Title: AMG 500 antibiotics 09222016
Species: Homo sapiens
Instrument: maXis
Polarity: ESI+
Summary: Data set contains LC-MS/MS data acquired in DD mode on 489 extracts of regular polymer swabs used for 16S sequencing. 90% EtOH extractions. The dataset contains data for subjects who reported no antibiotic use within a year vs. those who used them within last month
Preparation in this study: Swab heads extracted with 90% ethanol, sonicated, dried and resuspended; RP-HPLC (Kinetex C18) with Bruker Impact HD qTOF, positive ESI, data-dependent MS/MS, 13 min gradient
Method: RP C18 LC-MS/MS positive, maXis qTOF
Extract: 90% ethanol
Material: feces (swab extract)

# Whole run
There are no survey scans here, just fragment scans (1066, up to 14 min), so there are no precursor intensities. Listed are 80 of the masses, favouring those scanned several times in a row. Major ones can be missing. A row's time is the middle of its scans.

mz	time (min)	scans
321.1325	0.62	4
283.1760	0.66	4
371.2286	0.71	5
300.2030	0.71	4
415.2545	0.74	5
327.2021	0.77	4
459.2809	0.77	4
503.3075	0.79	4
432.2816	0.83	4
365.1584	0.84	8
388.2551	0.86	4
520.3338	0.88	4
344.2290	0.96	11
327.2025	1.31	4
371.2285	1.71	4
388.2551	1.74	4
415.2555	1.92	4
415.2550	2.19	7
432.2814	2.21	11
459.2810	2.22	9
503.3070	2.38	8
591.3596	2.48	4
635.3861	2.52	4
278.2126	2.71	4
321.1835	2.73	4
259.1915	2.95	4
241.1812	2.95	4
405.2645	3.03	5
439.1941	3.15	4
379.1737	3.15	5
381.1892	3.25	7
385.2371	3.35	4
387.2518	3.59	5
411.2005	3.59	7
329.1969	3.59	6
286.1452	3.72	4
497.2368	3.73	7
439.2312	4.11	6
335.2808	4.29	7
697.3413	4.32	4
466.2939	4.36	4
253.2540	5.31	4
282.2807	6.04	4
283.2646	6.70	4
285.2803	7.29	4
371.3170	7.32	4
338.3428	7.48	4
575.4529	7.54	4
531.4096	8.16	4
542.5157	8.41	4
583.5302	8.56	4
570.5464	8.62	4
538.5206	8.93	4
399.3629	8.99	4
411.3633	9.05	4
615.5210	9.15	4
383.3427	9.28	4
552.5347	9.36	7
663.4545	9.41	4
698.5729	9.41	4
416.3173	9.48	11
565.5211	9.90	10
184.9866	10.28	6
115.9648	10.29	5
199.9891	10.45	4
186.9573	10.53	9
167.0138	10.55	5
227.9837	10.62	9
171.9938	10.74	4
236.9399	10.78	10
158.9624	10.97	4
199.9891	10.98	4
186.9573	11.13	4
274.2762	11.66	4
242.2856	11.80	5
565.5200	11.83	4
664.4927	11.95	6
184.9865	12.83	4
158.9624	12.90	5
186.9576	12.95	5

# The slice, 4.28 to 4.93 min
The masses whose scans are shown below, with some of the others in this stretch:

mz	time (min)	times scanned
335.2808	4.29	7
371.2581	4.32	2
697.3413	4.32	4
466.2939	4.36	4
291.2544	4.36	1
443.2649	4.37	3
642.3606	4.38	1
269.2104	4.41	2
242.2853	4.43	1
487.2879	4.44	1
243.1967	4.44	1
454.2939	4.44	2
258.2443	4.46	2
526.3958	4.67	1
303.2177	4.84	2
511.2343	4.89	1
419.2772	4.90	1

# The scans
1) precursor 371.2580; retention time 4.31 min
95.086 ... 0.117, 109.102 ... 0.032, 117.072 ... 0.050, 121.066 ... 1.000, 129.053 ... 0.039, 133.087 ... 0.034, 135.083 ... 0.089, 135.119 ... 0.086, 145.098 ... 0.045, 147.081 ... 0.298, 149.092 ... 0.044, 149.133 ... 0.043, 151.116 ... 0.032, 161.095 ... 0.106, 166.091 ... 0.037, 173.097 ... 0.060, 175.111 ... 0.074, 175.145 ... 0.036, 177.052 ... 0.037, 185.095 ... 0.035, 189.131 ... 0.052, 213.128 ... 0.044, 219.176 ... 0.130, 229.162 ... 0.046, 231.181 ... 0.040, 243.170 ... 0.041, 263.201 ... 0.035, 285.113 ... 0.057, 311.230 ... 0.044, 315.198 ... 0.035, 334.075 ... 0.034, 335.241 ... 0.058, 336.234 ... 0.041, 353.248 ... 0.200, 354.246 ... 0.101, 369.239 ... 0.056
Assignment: [M+H]+ of C24H34O3; best candidate, uncertain: 3-Oxochola-1,4-dien-24-oic Acid, CC(CCC(=O)O)C1CCC2C3CCC4=CC(=O)C=CC4(C)C3CCC12C. Class: Steroids and steroid derivatives.
Possible structures for C24H34O3 [M+H]+ (probability): 3-Oxochola-1,4-dien-24-oic Acid, CC(CCC(=O)O)C1CCC2C3CCC4=CC(=O)C=CC4(C)C3CCC12C, p=0.59; not listed, p=0.41
Peaks: 95.086: C7H11+; 121.066: C8H9O+; 135.119: C10H15+; 147.081: C10H11O+; 149.133: C11H17+; 173.097: C12H13O+; 213.128: C15H17O+; 219.176: C15H23O+; 229.162: C16H21O+; 335.241: C24H31O+ (2 H2O lost); 353.248: C24H33O2+ (H2O lost)

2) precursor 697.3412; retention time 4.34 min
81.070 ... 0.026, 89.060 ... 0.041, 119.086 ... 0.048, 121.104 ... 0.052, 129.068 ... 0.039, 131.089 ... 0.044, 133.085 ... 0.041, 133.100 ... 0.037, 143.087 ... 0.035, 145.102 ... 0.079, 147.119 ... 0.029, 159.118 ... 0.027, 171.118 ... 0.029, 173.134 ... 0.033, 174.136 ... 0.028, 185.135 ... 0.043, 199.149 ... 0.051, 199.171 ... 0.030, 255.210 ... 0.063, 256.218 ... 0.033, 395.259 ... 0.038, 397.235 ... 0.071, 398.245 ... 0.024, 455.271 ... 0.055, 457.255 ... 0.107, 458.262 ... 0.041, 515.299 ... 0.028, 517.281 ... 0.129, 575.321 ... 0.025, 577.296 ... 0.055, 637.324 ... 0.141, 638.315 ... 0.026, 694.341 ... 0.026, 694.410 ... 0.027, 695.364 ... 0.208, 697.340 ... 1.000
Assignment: Neutral losses: C2H4O2 to 637.324, C6H12O6 to 517.281. Small ions: 173.134 C13H17+, 171.118 C13H15+, 159.118 C12H15+, 147.119 C11H15+, 145.102 C11H13+, 143.087 C11H11+, 119.086 C9H11+, 89.060 C4H9O2+, 81.070 C6H9+. Commonly read as 89.060 (polyethylene glycol unit), though other structures fit. Formula: undetermined. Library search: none.

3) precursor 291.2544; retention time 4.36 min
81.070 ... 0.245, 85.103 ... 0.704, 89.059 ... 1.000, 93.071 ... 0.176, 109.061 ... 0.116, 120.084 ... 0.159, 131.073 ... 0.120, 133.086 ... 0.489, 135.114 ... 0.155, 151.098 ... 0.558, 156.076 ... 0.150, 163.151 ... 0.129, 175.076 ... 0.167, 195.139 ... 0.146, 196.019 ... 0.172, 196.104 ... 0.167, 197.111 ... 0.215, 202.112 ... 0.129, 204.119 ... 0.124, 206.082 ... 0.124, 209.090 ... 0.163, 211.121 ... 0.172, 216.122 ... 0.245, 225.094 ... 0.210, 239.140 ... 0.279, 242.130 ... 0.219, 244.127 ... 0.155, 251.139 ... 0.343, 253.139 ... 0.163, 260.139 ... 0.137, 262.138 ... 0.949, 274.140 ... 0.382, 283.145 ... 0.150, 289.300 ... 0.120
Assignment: Best ion formula, uncertain: C16H35O4+. Some main peaks are unassigned, so the spectrum may be mixed.

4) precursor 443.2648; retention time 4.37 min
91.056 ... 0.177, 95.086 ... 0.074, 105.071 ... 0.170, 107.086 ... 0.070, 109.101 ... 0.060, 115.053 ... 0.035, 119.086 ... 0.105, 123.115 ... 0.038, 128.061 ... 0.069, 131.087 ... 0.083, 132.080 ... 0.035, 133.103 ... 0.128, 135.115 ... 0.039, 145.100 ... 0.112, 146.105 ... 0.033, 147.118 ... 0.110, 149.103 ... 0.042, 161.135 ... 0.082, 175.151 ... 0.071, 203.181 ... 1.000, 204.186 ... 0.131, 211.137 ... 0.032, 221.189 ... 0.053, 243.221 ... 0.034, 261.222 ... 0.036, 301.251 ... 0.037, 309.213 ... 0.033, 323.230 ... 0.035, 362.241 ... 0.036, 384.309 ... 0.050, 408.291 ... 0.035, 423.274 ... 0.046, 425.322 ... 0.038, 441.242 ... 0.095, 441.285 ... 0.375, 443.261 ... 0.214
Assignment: Best ion formula, uncertain: C23H39O8+.
Possible structures for C23H38O8 [M+H]+ (probability): Cochliobolin E, CC(=O)OCC1C2C(COC3OC(CO)C(O)C(O)C3O)=C(C)C1(C)CCC2C(C)C, p=0.11; not listed, p=0.89
Peaks: 91.056: C7H7+; 95.086: C7H11+; 105.071: C8H9+; 107.086: C8H11+; 109.101: C8H13+; 119.086: C9H11+; 131.087: C10H11+; 133.103: C10H13+; 147.118: C11H15+; 203.181: C15H23+

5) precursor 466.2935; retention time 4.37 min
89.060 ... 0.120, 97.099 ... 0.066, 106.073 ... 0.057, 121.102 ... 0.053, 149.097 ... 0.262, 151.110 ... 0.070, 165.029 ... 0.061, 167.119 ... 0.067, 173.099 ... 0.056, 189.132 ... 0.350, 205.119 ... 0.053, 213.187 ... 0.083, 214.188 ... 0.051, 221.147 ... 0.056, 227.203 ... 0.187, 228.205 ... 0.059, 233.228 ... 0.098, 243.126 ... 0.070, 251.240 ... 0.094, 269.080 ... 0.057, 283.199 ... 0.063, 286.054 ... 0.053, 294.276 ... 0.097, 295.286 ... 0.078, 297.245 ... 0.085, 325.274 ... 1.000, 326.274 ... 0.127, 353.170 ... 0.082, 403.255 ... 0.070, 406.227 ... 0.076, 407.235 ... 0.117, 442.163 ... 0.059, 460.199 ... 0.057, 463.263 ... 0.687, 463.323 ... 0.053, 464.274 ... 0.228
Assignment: Lipid: LPE 17:1 (C22H44NO7P, [M+H]+).
Peaks: 89.060: C4H9O2+; 121.102: C9H13+; 149.097: C10H13O+; 213.187: C13H25O2+; 227.203: C14H27O2+; 233.228: C17H29+; 251.240: C17H31O+; 269.080: C9H18O7P+; 297.245: C18H33O3+; 325.274: C20H37O3+

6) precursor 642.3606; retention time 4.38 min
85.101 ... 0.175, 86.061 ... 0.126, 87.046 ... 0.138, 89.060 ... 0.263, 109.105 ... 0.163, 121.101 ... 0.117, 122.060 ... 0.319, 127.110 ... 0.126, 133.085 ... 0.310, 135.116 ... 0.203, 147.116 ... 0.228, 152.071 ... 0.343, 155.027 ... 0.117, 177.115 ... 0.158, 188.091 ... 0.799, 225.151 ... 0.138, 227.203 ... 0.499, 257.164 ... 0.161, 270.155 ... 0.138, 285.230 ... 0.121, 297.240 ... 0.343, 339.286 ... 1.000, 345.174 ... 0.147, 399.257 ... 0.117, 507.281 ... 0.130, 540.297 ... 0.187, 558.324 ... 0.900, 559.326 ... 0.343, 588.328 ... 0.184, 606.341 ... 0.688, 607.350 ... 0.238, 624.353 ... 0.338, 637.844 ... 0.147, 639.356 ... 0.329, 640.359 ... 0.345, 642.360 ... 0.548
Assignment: Neutral losses: H2O to 624.353, 2 H2O to 606.341, 3 H2O to 588.328. Small ions: 89.060 C4H9O2+, 87.046 C4H7O2+, 86.061 C4H8NO+, 85.101 C6H13+. Commonly read as 89.060 (polyethylene glycol unit), though other structures fit. Formula: undetermined. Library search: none.

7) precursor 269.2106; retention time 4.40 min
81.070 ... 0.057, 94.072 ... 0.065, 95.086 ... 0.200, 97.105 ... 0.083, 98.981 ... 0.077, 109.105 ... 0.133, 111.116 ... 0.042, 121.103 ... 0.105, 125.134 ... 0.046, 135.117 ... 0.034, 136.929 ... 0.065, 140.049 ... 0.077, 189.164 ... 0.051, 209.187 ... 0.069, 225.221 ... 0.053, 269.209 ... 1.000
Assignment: Neutral losses: CO2 to 225.221. Small ions: 135.117 C10H15+, 121.103 C9H13+, 95.086 C7H11+. Formula: undetermined. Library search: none.

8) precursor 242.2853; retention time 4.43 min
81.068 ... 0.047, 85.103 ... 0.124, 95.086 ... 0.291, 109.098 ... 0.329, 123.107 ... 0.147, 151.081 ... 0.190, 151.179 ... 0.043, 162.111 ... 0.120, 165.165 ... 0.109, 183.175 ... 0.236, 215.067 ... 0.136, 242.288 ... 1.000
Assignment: Small ions: 85.103 C6H13+. Formula: undetermined. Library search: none.

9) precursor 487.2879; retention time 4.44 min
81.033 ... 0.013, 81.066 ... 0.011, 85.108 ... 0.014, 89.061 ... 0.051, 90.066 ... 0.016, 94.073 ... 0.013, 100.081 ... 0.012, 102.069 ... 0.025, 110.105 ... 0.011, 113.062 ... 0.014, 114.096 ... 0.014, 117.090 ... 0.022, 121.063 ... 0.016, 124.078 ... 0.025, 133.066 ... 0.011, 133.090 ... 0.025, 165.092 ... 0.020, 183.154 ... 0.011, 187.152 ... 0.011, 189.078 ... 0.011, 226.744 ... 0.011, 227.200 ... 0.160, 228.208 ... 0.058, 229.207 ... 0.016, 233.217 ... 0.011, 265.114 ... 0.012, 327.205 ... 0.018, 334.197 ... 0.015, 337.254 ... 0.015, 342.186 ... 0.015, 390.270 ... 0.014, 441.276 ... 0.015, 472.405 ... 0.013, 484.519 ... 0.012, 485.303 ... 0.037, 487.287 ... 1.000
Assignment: Small ions: 113.062 C6H9O2+, 89.061 C4H9O2+. Commonly read as 89.061 (polyethylene glycol unit), though other structures fit. Formula: undetermined. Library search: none.

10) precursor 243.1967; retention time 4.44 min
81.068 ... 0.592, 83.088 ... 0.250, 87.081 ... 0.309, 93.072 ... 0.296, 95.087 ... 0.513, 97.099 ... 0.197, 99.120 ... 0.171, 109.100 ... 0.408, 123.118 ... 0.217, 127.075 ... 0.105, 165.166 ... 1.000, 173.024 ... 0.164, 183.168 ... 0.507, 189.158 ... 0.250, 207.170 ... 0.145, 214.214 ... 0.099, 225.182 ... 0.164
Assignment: Composition C14H27O3+; not identified further.

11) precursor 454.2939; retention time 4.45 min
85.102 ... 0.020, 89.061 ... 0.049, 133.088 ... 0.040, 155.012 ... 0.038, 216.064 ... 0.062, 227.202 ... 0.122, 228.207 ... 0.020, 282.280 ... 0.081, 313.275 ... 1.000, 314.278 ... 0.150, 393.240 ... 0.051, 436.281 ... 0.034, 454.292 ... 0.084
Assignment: lysophosphatidylethanolamine; LPE 16:0; C21H44NO7P; [M+H]+.
Peaks: 89.061: C4H9O2+; 216.064: C5H15NO6P+; 227.202: C14H27O2+; 282.280: C18H36NO+; 313.275: C19H37O3+; 393.240: C19H38O6P+ (C2H7NO lost); 454.292: C21H45NO7P+ precursor

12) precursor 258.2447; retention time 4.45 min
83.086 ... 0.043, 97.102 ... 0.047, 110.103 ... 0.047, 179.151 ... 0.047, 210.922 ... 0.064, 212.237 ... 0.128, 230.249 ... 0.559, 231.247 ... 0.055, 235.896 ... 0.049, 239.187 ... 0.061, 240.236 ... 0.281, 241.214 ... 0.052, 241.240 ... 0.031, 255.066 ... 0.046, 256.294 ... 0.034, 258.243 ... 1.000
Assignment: Ion C15H32NO2+, likely [M+H]+ of C15H31NO2; structure open. A better scan would help confirm this.
Possible structures for C15H31NO2 [M+H]+ (probability): Lauric isopropanolamide, CCCCCCCCCCCC(=O)NCC(C)O, p=0.16; not listed, p=0.84
Peaks: 83.086: C6H11+; 97.102: C7H13+; 212.237: C14H30N+ (CH2O2 lost); 230.249: C14H32NO+ (CO lost); 258.243: C15H32NO2+ precursor

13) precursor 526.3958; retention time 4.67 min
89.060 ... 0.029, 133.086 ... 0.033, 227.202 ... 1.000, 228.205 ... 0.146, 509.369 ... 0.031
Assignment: Likely CCCCCCCCCCCC(=O)OCCOCCOCCOCCOCCOCCOCCO or a close isomer (C26H52O9, [M+NH4]+). Class: Fatty Acyls.
Peaks: 227.202: C14H27O2+

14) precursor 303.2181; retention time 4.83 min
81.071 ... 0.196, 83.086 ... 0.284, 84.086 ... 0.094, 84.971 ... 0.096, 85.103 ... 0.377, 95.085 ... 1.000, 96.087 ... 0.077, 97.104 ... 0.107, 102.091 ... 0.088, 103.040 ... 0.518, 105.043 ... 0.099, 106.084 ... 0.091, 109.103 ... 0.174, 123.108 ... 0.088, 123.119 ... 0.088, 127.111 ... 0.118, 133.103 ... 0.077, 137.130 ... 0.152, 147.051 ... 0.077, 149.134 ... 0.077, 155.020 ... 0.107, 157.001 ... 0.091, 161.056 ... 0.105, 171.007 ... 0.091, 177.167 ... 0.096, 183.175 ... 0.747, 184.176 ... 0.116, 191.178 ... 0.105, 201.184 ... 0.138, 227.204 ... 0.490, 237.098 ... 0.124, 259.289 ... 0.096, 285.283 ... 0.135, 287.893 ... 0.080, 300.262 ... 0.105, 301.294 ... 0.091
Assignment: Ion C16H31O5+, likely [M+H]+ of C16H30O5; structure open. A better scan would help confirm this.
Peaks: 81.071: C6H9+; 83.086: C6H11+; 85.103: C6H13+; 95.085: C7H11+; 103.040: C4H7O3+; 133.103: C10H13+; 149.134: C11H17+; 183.175: C12H23O+

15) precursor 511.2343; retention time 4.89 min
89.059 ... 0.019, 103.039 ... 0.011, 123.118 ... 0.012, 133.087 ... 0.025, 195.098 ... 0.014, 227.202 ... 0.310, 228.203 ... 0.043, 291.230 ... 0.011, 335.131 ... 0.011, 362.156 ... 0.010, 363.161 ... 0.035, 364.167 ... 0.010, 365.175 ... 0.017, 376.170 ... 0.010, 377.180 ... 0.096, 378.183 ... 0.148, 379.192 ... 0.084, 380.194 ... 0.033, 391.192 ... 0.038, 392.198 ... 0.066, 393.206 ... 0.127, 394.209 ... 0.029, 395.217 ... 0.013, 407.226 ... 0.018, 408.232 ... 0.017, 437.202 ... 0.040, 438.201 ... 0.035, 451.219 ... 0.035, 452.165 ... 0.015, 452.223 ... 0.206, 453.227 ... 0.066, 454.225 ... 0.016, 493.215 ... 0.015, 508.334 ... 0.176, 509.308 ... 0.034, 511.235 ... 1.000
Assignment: Neutral losses: C5H8O4 to 379.192. Small ions: 89.059 C4H9O2+. Formula: undetermined. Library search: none.

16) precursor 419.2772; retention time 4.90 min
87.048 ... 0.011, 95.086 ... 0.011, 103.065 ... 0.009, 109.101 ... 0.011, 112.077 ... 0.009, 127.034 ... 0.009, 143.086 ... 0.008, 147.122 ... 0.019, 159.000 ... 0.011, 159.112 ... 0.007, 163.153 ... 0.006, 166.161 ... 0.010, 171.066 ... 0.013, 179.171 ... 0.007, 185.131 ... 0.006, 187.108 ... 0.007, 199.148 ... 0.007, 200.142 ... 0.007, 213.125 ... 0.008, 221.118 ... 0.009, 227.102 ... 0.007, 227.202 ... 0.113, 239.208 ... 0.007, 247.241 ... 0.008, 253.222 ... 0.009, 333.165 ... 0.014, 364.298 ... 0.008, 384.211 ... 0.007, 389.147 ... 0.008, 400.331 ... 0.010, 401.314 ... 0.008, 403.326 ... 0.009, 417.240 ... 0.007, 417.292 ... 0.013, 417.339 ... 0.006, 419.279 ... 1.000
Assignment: Best ion formula, uncertain: C23H40NaO5+. This ion alone may not settle the call.
Peaks: 95.086: C7H11+; 143.086: C11H11+; 171.066: C8H11O4+; 199.148: C15H19+; 213.125: C13H18NaO+; 221.118: C13H17O3+; 227.202: C14H27O2+; 419.279: C23H40NaO5+ precursor

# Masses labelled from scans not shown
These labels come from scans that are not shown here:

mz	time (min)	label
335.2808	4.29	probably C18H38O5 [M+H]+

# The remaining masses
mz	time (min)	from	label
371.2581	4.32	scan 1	tentatively 3-Oxochola-1,4-dien-24-oic Acid, C24H34O3 [M+H]+
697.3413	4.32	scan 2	unknown
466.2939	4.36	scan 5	LPE 17:1, C22H44NO7P [M+H]+
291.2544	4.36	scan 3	tentatively C16H35O4+ (the spectrum may be mixed)
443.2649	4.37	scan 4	tentatively C23H39O8+
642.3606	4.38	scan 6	unknown
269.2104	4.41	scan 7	unknown
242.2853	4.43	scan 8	unknown
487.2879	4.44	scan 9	unknown
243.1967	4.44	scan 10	probably C14H27O3+
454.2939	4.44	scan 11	LPE 16:0, C21H44NO7P [M+H]+
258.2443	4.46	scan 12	probably C15H31NO2 [M+H]+
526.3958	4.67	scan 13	likely CCCCCCCCCCCC(=O)OCCOCCOCCOCCOCCOCCOCCO or an isomer, C26H52O9 [M+NH4]+, usually a lab contaminant
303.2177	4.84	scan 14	probably C16H30O5 [M+H]+
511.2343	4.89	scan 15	unknown
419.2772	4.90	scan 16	tentatively C23H40NaO5+